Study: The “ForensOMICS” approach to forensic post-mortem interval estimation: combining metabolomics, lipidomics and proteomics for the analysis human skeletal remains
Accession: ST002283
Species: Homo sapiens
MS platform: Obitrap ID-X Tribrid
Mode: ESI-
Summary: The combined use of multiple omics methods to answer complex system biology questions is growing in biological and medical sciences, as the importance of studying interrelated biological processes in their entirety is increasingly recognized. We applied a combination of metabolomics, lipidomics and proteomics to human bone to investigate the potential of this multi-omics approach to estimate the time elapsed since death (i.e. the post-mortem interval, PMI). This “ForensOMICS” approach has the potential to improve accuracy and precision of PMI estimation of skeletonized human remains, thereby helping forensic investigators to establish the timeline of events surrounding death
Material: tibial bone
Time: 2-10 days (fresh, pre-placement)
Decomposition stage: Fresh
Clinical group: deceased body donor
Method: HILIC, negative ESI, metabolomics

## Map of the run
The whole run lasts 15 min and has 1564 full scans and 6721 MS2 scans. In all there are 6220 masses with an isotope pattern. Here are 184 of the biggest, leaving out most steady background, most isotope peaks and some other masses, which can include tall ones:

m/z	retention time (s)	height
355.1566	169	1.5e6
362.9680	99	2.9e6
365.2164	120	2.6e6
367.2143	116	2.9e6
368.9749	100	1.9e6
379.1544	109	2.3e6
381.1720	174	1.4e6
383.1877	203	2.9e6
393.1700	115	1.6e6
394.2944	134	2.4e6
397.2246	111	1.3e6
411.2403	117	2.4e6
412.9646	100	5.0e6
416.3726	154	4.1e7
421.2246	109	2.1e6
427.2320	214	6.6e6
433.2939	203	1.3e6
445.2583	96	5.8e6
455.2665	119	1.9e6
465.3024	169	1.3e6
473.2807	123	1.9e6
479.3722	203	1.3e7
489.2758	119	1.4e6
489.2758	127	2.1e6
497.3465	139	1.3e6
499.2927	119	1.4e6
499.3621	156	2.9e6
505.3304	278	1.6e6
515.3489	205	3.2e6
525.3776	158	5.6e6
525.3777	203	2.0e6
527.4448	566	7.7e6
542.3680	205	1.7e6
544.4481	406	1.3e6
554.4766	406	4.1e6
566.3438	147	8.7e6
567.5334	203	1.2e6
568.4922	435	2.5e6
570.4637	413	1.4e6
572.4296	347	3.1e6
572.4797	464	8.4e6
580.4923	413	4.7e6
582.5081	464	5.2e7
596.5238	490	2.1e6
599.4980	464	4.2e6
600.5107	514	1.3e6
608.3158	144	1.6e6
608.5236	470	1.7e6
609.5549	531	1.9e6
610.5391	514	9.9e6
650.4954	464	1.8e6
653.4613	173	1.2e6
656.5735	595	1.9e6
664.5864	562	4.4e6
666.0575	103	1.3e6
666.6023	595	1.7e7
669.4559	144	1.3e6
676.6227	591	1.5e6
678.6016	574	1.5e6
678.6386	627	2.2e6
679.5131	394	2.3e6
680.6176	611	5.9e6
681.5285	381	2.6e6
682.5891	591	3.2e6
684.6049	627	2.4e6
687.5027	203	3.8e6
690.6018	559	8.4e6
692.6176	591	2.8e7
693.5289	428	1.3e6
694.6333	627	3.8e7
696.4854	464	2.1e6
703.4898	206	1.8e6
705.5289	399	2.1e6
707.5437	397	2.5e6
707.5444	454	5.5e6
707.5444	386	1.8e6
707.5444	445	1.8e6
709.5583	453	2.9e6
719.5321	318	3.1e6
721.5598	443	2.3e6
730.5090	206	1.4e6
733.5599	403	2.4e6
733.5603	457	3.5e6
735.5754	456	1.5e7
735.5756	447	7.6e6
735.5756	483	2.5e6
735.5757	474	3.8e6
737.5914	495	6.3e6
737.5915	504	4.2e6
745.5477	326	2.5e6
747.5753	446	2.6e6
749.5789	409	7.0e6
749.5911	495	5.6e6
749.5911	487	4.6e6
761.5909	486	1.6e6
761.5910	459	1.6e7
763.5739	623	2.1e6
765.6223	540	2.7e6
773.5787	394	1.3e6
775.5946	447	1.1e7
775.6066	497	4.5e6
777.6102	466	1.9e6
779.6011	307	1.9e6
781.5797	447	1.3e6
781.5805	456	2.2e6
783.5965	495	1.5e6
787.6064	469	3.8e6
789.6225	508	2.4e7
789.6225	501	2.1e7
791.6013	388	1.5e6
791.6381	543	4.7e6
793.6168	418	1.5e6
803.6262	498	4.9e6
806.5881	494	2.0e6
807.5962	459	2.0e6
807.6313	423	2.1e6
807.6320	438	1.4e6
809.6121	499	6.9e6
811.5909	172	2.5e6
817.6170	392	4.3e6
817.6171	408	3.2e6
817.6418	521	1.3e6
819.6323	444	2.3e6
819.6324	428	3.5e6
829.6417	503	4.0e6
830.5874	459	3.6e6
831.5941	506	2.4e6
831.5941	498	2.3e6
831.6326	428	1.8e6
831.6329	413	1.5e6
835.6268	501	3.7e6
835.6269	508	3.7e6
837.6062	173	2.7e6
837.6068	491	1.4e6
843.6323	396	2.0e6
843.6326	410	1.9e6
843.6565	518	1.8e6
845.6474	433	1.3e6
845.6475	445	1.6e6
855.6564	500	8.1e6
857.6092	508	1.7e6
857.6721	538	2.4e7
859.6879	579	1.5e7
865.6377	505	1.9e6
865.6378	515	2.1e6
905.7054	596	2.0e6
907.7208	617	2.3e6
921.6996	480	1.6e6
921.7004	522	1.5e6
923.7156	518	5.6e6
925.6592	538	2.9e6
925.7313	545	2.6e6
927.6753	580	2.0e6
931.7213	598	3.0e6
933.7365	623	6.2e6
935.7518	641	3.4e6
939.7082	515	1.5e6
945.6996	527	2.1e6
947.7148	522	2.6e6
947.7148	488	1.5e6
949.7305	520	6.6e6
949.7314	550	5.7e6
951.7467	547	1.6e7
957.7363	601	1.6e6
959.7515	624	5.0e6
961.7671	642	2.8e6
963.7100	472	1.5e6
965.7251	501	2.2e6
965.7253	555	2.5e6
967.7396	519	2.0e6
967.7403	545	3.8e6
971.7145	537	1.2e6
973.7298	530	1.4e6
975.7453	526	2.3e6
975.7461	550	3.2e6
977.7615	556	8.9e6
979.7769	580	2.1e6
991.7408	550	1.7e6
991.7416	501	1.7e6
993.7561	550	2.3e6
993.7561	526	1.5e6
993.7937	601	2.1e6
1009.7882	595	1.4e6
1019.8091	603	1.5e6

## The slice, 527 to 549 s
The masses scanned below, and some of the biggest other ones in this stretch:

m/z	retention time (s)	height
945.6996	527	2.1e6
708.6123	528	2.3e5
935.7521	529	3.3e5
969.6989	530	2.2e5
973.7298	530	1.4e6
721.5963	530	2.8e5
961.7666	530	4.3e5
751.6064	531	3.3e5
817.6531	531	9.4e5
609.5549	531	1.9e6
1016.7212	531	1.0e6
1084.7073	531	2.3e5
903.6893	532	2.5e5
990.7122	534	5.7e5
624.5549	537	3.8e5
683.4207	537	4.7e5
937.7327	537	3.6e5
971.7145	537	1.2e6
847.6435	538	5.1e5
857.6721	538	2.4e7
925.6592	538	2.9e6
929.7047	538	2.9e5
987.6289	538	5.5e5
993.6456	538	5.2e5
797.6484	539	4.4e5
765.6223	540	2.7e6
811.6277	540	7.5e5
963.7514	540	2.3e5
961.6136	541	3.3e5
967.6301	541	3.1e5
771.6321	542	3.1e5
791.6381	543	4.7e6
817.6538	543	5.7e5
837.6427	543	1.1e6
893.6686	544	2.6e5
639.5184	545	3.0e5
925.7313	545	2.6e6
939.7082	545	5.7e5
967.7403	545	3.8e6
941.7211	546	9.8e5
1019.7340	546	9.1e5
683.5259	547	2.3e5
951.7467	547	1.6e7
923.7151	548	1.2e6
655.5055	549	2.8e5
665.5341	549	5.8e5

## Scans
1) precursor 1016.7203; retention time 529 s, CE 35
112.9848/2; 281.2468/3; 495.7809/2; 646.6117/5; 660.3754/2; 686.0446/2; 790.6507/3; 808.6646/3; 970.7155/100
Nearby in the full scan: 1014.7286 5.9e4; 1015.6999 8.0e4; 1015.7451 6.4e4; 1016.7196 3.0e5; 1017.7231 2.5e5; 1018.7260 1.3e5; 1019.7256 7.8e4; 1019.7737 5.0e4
Ion formula C55H102NO15-; adduct and structure open. Confidence 0.99. Likely class: Sphingolipids.
Fragment ions:
  646.6117: C42H80NO3-
  970.7155: C54H100NO13- loss of CH2O2

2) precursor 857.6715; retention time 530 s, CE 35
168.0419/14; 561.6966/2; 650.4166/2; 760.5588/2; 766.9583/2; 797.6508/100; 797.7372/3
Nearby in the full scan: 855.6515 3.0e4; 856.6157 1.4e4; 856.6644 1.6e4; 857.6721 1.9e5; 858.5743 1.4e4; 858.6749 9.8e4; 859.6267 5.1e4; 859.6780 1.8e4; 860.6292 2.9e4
Lipid: SM 42:2;O2 (C47H93N2O6P, [M+HCOO]-).
Fragment ions:
  168.0419: C4H11NO4P-
  797.6508: C46H90N2O6P- loss of C2H4O2

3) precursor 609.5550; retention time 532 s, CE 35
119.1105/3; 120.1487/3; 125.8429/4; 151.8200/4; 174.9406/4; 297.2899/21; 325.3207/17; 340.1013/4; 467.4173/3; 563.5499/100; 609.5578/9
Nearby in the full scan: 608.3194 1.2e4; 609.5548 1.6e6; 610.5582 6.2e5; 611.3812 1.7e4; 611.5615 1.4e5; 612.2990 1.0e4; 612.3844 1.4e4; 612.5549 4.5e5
Ion formula C37H73N2O4-; adduct and structure open. Confidence 1.00. Likely class: Fatty Acyls.
Fragment ions:
  297.2899: C18H37N2O-
  325.3207: C20H41N2O-
  563.5499: C36H71N2O2- loss of CH2O2
  609.5578: C37H73N2O4- (precursor)

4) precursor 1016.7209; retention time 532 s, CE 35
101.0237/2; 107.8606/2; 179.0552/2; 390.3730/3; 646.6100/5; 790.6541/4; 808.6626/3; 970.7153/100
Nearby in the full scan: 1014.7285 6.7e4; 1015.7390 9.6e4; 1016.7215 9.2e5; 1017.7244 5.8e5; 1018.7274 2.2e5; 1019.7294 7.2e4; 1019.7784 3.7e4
Ion formula C55H102NO15-; adduct and structure open. Confidence 0.99. Likely class: Sphingolipids.
Fragment ions:
  646.6100: C42H80NO3-
  970.7153: C54H100NO13- loss of CH2O2

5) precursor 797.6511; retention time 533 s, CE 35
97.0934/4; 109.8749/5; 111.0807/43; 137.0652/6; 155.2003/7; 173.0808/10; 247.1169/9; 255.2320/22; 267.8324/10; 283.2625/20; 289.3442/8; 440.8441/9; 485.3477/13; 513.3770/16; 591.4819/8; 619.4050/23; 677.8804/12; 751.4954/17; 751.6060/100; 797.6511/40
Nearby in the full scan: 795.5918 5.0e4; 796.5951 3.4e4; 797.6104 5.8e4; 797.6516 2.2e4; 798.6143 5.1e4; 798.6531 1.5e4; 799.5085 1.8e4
Comes out with scan 2, whose fragments include this mass, so it may be a piece broken off in the ion source. Going by this scan only: Ion formula C46H90N2O6P-; adduct and structure open. This ion alone may not settle the call. Confidence 0.98.
Fragment ions:
  111.0807: C7H11O-
  255.2320: C16H31O2-
  283.2625: C18H35O2-
  485.3477: C26H50N2O4P-
  513.3770: C28H54N2O4P-
  591.4819: C32H68N2O5P-
  751.6060: C44H84N2O5P- loss of C2H6O
  797.6511: C46H90N2O6P- (precursor)

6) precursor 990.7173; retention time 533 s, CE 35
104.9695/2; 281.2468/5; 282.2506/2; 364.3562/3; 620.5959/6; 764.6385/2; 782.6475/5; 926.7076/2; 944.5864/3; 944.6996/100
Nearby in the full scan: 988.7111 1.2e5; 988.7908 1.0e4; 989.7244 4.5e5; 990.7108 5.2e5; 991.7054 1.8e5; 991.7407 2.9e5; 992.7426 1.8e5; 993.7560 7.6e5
Ion formula probably C53H100NO15-. This scan alone may not settle the call. Confidence 0.74.
Fragment ions:
  281.2468: C18H33O2-
  620.5959: C40H78NO3-
  782.6475: C46H88NO8-
  944.6996: C52H98NO13- loss of CH2O2

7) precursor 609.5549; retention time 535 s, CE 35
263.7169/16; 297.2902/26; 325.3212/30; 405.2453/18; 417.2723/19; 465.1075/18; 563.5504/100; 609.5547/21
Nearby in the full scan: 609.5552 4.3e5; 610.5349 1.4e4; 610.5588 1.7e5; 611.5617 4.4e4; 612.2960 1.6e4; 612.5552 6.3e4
Ion formula C37H73N2O4-; adduct and structure open. Confidence 1.00. Likely class: Fatty Acyls.
Fragment ions:
  297.2902: C18H37N2O-
  325.3212: C20H41N2O-
  563.5504: C36H71N2O2- loss of CH2O2
  609.5547: C37H73N2O4- (precursor)

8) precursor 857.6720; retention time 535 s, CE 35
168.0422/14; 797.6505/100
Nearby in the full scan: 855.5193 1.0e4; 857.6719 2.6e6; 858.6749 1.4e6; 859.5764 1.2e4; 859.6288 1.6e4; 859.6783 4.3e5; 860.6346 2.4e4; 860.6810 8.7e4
[M+HCOO]- of SM 42:2;O2, C47H93N2O6P. Confidence 1.00.
Fragment ions:
  168.0422: C4H11NO4P-
  797.6505: C46H90N2O6P- loss of C2H4O2

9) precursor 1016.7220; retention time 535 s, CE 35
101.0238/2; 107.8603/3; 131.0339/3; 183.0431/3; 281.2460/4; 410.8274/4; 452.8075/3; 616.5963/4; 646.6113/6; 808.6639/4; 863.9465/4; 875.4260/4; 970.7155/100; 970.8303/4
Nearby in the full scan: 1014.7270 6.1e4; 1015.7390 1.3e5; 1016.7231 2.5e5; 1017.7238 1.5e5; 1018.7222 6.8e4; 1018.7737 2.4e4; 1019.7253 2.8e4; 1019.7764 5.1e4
Ion formula C55H102NO15-; adduct and structure open. Confidence 0.99. Likely class: Sphingolipids.
Fragment ions:
  281.2460: C18H33O2-
  646.6113: C42H80NO3-
  970.7155: C54H100NO13- loss of CH2O2

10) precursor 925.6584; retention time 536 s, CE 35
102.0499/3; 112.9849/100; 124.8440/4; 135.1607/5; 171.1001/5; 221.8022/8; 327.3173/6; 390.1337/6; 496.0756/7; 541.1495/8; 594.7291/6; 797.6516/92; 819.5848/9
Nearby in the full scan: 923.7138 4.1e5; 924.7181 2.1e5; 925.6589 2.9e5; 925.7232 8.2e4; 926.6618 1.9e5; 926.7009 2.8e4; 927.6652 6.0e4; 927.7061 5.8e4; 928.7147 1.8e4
Appears at about the same time as scan 2, and together they fit one molecule, C47H93N2O6P, as [M+HCOO]- there and [M+HCOO+HCOONa]- here. The ion is then C49H95N2NaO10P-.
Fragment ions:
  112.9849: C2H2NaO4-

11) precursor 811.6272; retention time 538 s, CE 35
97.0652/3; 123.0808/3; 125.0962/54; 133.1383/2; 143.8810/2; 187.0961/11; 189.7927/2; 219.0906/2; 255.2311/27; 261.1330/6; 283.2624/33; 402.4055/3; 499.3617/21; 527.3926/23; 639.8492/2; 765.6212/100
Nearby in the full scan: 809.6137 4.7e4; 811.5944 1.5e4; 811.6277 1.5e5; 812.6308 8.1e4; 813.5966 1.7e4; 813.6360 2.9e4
Ion formula C47H87O10-; adduct and structure open. Confidence 0.99. Likely class: Glycerolipids.
Fragment ions:
  125.0962: C8H13O-
  187.0961: C9H15O4-
  255.2311: C16H31O2-
  261.1330: C12H21O6-
  283.2624: C18H35O2-
  499.3617: C28H51O7-
  527.3926: C30H55O7-
  765.6212: C46H85O8- loss of CH2O2

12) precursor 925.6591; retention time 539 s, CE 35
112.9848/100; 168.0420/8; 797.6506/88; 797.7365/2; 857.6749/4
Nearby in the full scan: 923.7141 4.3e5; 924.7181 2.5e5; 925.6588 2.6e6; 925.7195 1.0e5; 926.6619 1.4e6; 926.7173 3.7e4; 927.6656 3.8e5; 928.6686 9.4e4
Comes out with scan 2, and the two masses fit one molecule, C47H93N2O6P, as [M+HCOO]- there and [M+HCOO+HCOONa]- here. That would make the ion C49H95N2NaO10P-.
Fragment ions:
  112.9848: C2H2NaO4-

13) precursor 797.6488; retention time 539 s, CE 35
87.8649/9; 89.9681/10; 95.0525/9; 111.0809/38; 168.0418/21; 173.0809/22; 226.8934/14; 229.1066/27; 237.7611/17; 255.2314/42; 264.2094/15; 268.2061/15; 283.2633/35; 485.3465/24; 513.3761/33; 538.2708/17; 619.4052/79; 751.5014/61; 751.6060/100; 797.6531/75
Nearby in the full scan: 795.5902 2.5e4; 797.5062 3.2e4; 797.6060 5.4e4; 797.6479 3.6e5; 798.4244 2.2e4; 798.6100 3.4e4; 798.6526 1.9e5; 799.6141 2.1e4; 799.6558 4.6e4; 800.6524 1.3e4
Elutes with scan 2, which has this ion among its fragments, so it may be a piece formed before the scan. From this scan alone: Ion formula C46H90N2O6P-; adduct and structure open. This ion alone may not settle the call. Confidence 0.97.
Fragment ions:
  111.0809: C7H11O-
  168.0418: C4H11NO4P-
  255.2314: C16H31O2-
  268.2061: C19H26N-
  283.2633: C18H35O2-
  485.3465: C26H50N2O4P-
  513.3761: C28H54N2O4P-
  751.6060: C44H84N2O5P- loss of C2H6O
  797.6531: C46H90N2O6P- (precursor)

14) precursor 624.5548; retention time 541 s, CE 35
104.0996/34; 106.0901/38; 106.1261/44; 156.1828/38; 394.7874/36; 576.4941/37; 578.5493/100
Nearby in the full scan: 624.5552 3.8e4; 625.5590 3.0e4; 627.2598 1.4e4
Ion formula probably C38H74NO5-. Some main peaks are unassigned, so the spectrum may be mixed.

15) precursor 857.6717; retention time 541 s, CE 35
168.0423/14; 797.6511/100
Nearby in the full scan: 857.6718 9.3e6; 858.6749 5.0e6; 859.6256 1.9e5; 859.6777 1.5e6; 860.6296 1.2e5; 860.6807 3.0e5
[M+HCOO]- of SM 42:2;O2, C47H93N2O6P. Confidence 1.00.
Fragment ions:
  168.0423: C4H11NO4P-
  797.6511: C46H90N2O6P- loss of C2H4O2

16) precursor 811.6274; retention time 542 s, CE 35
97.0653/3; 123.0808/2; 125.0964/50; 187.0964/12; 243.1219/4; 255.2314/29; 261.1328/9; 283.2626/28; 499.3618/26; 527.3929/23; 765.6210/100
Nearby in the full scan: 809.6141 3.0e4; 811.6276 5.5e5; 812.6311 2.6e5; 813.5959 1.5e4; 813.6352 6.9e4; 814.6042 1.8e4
Ion formula C47H87O10-; adduct and structure open. Confidence 0.99. Likely class: Glycerolipids.
Fragment ions:
  125.0964: C8H13O-
  187.0964: C9H15O4-
  243.1219: C12H19O5-
  255.2314: C16H31O2-
  261.1328: C12H21O6-
  283.2626: C18H35O2-
  499.3618: C28H51O7-
  527.3929: C30H55O7-
  765.6210: C46H85O8- loss of CH2O2

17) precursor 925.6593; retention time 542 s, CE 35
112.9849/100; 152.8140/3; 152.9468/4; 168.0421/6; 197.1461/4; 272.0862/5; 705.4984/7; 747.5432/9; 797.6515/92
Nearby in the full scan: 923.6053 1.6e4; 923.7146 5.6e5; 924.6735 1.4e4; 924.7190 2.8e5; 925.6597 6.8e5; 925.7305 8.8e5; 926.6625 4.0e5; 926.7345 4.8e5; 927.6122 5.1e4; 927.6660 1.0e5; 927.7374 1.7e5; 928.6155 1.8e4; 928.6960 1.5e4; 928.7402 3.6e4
This mass peaks at the same time as that of scan 2, and together they fit one molecule, C47H93N2O6P, as [M+HCOO]- there and [M+HCOO+HCOONa]- here. That would make the ion C49H95N2NaO10P-.
Fragment ions:
  112.9849: C2H2NaO4-

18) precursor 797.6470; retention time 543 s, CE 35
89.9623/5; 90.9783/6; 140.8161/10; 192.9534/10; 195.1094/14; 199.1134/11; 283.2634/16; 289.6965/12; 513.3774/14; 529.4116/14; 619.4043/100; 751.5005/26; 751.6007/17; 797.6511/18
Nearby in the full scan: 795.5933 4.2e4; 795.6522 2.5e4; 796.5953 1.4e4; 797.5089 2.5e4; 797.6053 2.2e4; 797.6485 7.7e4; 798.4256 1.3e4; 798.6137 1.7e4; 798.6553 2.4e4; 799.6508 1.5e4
This mass peaks at the same time as that of scan 2, whose fragments include this mass, so it may be a piece formed before the scan. From this scan alone: Ion formula C46H90N2O6P-; adduct and structure open. This ion alone may not settle the call. Some main peaks are unassigned, so the spectrum may be mixed.

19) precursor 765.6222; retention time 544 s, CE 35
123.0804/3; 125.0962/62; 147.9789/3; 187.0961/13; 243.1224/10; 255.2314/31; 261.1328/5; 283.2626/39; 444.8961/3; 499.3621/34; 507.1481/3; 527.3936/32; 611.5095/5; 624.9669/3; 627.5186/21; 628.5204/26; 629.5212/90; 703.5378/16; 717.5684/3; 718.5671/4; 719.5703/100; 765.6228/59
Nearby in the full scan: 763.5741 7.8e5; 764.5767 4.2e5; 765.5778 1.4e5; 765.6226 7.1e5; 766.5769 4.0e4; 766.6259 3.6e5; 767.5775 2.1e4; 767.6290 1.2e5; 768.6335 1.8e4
Ion formula probably C46H85O8-. Confidence 0.58.
Fragment ions:
  125.0962: C8H13O-
  187.0961: C9H15O4-
  243.1224: C12H19O5-
  255.2314: C16H31O2-
  261.1328: C12H21O6-
  283.2626: C18H35O2-
  499.3621: C28H51O7-
  527.3936: C30H55O7-
  627.5186: C37H71O7- loss of C9H14O
  765.6228: C46H85O8- (precursor)

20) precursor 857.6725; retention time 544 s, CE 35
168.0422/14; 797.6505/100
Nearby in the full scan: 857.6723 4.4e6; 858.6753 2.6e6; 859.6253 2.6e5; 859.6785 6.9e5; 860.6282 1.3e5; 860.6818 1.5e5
[M+HCOO]- of SM 42:2;O2, C47H93N2O6P. Confidence 1.00.
Fragment ions:
  168.0422: C4H11NO4P-
  797.6505: C46H90N2O6P- loss of C2H4O2

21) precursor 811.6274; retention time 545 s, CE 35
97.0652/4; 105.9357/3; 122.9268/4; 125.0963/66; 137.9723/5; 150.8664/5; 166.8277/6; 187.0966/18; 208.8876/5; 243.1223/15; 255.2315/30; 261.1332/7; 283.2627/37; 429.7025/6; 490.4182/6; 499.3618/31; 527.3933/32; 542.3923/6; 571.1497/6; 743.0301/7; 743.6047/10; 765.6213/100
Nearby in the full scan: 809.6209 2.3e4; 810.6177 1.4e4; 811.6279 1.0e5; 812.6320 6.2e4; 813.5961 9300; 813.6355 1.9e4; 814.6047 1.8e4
Ion formula C47H87O10-; adduct and structure open. Confidence 0.99. Likely class: Glycerolipids.
Fragment ions:
  125.0963: C8H13O-
  187.0966: C9H15O4-
  243.1223: C12H19O5-
  255.2315: C16H31O2-
  261.1332: C12H21O6-
  283.2627: C18H35O2-
  499.3618: C28H51O7-
  527.3933: C30H55O7-
  743.6047: C43H83O9- loss of C4H4O
  765.6213: C46H85O8- loss of CH2O2

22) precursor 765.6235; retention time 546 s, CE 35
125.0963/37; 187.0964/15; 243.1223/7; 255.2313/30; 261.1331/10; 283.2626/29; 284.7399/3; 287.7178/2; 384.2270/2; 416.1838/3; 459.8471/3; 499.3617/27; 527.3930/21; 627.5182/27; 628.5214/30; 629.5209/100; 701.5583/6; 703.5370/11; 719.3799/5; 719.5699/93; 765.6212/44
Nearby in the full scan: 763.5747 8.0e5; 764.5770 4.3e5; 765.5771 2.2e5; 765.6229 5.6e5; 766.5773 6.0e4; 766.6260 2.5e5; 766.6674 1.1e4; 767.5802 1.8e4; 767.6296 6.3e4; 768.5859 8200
Ion formula probably C46H85O8-. Confidence 0.58.
Fragment ions:
  125.0963: C8H13O-
  187.0964: C9H15O4-
  243.1223: C12H19O5-
  255.2313: C16H31O2-
  261.1331: C12H21O6-
  283.2626: C18H35O2-
  499.3617: C28H51O7-
  527.3930: C30H55O7-
  627.5182: C37H71O7- loss of C9H14O
  765.6212: C46H85O8- (precursor)

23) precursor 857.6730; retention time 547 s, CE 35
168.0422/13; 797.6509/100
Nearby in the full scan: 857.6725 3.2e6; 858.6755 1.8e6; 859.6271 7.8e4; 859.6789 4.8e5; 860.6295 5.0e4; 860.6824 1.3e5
[M+HCOO]- of SM 42:2;O2, C47H93N2O6P. Confidence 1.00.
Fragment ions:
  168.0422: C4H11NO4P-
  797.6509: C46H90N2O6P- loss of C2H4O2

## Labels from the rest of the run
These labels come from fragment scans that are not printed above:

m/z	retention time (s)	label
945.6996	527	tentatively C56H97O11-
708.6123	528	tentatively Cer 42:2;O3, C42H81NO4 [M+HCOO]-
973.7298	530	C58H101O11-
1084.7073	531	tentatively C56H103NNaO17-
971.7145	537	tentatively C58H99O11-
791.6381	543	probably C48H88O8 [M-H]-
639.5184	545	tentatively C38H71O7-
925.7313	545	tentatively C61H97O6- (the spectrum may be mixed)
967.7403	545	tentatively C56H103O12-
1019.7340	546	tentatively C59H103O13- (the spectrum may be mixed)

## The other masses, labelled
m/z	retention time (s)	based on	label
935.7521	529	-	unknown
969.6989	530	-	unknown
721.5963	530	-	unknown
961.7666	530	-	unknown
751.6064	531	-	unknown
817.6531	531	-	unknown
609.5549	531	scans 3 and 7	C37H73N2O4-
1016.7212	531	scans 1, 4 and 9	C55H102NO15-
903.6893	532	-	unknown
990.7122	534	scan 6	tentatively C53H100NO15-
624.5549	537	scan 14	tentatively C38H74NO5- (the spectrum may be mixed)
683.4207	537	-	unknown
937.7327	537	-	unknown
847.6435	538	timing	probably [M+Cl]- of the molecule that gives 857.6721 (SM 42:2;O2)
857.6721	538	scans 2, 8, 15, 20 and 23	SM 42:2;O2, C47H93N2O6P [M+HCOO]-
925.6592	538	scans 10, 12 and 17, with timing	probably [M+HCOO+HCOONa]- of the molecule that gives 857.6721 (SM 42:2;O2)
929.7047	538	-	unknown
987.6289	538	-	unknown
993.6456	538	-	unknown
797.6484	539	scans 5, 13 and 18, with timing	C46H90N2O6P-, probably an in-source fragment of the molecule that gives 857.6721 (SM 42:2;O2)
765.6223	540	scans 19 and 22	tentatively C46H85O8-
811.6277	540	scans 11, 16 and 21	C47H87O10-
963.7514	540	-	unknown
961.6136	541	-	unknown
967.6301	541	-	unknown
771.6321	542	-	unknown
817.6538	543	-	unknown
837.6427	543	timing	probably [M+HCOO]- of the molecule that gives 791.6381 (C48H88O8)
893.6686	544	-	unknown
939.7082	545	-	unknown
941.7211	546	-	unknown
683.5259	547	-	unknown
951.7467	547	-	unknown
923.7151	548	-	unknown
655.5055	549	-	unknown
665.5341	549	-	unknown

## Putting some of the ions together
- At 538 s, 4 masses probably come from one molecule, SM 42:2;O2 (C47H93N2O6P): 857.6721 [M+HCOO]-, 847.6435 [M+Cl]-, 925.6592 [M+HCOO+HCOONa]- and 797.6484 fragment.
- At 543 s, 2 masses probably come from one molecule, C48H88O8: 791.6381 [M-H]- and 837.6427 [M+HCOO]-.